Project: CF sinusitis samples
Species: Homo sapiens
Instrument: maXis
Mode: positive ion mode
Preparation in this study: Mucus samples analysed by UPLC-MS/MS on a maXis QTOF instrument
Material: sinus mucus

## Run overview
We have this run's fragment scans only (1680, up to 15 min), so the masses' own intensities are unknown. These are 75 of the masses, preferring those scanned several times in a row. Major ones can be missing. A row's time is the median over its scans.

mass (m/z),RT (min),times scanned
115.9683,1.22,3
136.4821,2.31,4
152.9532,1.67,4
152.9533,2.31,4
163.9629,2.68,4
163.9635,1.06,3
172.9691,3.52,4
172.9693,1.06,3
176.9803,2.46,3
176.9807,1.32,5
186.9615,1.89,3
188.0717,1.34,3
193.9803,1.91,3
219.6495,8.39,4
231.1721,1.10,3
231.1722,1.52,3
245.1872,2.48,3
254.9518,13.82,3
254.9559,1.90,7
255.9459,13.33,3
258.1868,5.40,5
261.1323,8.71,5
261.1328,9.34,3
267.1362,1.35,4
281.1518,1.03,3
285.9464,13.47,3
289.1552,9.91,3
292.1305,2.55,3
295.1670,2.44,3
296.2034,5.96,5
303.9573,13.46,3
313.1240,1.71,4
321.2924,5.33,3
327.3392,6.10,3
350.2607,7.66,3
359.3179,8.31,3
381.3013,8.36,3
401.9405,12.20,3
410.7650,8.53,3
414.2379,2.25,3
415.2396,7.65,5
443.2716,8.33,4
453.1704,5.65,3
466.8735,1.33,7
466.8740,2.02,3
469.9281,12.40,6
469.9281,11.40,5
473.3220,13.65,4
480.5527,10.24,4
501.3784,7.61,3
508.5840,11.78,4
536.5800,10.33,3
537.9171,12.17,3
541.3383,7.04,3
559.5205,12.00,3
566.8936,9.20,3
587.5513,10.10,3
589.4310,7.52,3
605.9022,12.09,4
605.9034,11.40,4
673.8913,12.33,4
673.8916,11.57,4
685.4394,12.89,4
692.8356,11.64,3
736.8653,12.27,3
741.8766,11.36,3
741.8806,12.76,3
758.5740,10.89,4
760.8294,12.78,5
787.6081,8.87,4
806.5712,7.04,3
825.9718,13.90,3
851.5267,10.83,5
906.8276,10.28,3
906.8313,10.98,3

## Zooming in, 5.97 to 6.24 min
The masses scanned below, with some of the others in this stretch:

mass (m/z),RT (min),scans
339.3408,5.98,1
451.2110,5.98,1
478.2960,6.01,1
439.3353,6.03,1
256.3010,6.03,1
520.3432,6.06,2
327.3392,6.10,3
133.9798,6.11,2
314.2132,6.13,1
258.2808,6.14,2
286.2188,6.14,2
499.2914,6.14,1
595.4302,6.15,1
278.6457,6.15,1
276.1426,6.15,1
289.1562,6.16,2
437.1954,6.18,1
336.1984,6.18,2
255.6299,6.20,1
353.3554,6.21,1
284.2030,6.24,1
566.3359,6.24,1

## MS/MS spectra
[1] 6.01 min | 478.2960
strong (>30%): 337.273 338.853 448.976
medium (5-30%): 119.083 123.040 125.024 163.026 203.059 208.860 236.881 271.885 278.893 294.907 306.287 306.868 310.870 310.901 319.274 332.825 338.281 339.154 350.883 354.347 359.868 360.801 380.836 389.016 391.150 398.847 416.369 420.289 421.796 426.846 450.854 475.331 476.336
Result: lysophosphatidylethanolamine; LPE 18:2; C23H44NO7P; [M+H]+. The chain is known only by its carbons and double bonds.

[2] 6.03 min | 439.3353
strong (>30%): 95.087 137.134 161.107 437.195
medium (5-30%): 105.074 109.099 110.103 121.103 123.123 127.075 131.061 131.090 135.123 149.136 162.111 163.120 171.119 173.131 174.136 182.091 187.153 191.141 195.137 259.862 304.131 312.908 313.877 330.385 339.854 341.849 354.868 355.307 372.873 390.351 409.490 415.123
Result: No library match. Formula: undetermined.

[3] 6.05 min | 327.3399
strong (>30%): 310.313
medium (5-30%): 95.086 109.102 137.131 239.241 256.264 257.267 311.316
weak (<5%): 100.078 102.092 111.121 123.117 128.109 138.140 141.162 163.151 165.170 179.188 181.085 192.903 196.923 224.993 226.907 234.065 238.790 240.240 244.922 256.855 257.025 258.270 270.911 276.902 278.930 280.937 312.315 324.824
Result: Fragments: 310.313 C20H40NO+, 256.264 C16H34NO+, 123.117 C9H15+, 109.102 C8H13+, 95.086 C7H11+. Likely palmitoylputrescine, CCCCCCCCCCCCCCCC(=O)NCCCCN or a close isomer (C20H42N2O, [M+H]+). Class: Fatty Acyls.
Chance of each structure for C20H42N2O [M+H]+:
- palmitoylputrescine, CCCCCCCCCCCCCCCC(=O)NCCCCN (21%)
- N-(2-aminoethyl)octadecanamide, CCCCCCCCCCCCCCCCCC(=O)NCCN (7%)
- something else (72%)

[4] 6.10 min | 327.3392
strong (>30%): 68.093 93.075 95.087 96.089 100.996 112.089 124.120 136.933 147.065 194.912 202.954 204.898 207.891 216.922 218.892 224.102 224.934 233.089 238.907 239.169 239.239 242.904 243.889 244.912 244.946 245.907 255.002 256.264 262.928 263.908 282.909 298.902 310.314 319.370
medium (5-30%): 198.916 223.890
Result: Fragment formulas: 310.314 C20H40NO+, 256.264 C16H34NO+, 239.239 C16H31O+, 95.087 C7H11+. Ion formula probably C20H43N2O+. Some main peaks are unassigned, so the spectrum may be mixed.

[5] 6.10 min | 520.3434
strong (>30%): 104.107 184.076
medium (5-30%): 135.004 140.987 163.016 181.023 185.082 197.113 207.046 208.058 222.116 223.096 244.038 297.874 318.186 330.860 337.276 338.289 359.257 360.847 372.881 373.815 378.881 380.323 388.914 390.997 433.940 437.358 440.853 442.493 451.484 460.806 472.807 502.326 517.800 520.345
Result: Peaks explained: 337.276 C21H37O3+, 244.038 C9H11NO5P+, 184.076 C12H10NO+, 163.016 C5H8O4P+, 104.107 C5H14NO+. Lipid: LPC 18:2 (C26H50NO7P, [M+H]+). Double-bond position and branching are not determined.

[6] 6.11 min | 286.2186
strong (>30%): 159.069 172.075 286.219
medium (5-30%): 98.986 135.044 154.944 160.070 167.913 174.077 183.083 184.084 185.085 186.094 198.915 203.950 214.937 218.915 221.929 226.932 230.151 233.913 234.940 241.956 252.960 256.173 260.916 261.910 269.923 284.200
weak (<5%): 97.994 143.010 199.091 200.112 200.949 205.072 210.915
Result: Ion formula probably C19H28NO+.

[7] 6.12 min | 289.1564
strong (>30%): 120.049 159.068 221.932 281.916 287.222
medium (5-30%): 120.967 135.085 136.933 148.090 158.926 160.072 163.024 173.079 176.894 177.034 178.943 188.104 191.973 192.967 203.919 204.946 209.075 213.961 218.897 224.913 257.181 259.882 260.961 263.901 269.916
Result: Ion formula probably C12H27NaO4P+. This ion alone may not settle the call. Some main peaks are unassigned, so the spectrum may be mixed.

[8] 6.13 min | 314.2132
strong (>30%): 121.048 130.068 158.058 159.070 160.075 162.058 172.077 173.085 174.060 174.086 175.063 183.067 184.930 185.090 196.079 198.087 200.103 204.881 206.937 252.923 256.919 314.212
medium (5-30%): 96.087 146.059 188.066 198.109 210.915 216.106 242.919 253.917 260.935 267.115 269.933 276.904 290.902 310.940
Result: Ion formula probably C20H28NO2+. Some main peaks are unassigned, so the spectrum may be mixed.

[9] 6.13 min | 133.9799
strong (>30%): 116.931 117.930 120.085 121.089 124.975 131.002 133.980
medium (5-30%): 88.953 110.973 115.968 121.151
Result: Reads as inorganic or metal-containing ion. A better scan would help confirm this.

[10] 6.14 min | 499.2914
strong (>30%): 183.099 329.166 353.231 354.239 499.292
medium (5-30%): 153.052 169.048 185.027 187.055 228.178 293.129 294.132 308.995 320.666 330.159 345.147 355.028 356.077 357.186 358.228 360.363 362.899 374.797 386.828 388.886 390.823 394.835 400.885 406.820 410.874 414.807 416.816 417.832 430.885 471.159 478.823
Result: Fragment formulas: 353.231 C18H34NaO5+, 169.048 C6H10NaO4+, 153.052 C6H10NaO3+. Ion formula probably C24H44NaO9+. Some main peaks are unassigned, so the spectrum may be mixed.

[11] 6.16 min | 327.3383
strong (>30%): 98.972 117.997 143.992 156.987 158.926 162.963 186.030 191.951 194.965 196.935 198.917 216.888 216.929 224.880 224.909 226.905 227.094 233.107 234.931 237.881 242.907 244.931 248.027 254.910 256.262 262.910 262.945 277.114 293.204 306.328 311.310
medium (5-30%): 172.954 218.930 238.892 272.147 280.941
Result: Composition C20H43N2O+; not identified further. A better scan would help confirm this. Some main peaks are unassigned, so the spectrum may be mixed.

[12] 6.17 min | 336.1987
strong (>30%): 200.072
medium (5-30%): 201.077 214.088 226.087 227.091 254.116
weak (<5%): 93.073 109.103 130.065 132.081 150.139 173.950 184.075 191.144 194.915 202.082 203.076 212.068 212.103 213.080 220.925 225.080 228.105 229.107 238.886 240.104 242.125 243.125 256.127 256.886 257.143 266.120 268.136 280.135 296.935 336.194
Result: Fragment formulas: 240.104 C15H14NO2+, 226.087 C14H12NO2+, 214.088 C13H12NO2+, 200.072 C12H10NO2+. [M+H]+ of C22H25NO2; best candidate, uncertain: CC=CC1Oc2c(-c3ccccc3)c[nH]c(=O)c2C2C(C)CCCC12.
Chance of each structure for C22H25NO2 [M+H]+:
- CC=CC1Oc2c(-c3ccccc3)c[nH]c(=O)c2C2C(C)CCCC12 (55%)
- CC1CCCC2C=CC(C)C3(C(=O)NC=C(c4ccccc4)C3=O)C12 (3%)
- something else (42%)

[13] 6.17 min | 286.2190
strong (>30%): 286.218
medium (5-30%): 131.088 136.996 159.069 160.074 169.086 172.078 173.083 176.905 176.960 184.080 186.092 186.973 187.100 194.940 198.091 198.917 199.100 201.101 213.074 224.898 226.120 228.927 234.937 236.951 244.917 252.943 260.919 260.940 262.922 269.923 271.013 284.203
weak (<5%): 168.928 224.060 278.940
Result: Assigned product ions: 186.092 C12H12NO+, 172.078 C11H10NO+. Composition C19H28NO+; not identified further.

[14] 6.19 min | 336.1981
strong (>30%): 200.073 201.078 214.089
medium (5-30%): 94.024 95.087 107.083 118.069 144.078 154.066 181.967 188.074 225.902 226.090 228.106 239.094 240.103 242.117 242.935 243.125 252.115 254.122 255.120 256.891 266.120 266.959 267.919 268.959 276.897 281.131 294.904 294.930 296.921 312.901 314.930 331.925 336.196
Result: Composition C22H26NO2+; not identified further. A better scan would help confirm this. Some main peaks are unassigned, so the spectrum may be mixed.

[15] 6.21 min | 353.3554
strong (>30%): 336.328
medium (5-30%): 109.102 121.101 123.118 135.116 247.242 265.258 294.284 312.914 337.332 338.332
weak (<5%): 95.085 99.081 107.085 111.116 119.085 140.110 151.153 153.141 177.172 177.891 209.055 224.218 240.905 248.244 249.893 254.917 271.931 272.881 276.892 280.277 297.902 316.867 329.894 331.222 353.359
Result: Assigned ions: 336.328 C22H42NO+, 123.118 C9H15+, 121.101 C9H13+, 109.102 C8H13+. Likely the lipid FA 18:1 amide of putrescine (C22H44N2O, [M+H]+).

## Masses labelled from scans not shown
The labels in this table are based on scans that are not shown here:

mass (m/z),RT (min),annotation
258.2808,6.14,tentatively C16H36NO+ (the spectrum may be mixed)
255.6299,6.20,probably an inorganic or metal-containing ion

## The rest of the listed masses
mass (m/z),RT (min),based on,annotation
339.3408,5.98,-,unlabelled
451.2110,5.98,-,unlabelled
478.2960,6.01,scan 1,"LPE 18:2, C23H44NO7P [M+H]+"
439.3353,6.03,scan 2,unlabelled
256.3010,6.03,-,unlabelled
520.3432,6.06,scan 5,"LPC 18:2, C26H50NO7P [M+H]+"
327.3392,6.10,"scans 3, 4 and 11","likely palmitoylputrescine or an isomer, C20H42N2O [M+H]+"
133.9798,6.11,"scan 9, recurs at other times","probably an inorganic or metal-containing ion (perhaps background, or a peak's tail)"
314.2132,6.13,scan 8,tentatively C20H28NO2+ (the spectrum may be mixed)
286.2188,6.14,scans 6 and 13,tentatively C19H28NO+
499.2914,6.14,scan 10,tentatively C24H44NaO9+ (the spectrum may be mixed)
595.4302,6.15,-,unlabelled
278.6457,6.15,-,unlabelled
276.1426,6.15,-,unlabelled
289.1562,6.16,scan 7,tentatively C12H27NaO4P+ (the spectrum may be mixed)
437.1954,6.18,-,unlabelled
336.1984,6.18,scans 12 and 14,"tentatively CC=CC1Oc2c(-c3ccccc3)c[nH]c(=O)c2C2C(C)CCCC12, C22H25NO2 [M+H]+"
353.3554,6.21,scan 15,"likely FA 18:1 amide of putrescine, C22H44N2O [M+H]+"
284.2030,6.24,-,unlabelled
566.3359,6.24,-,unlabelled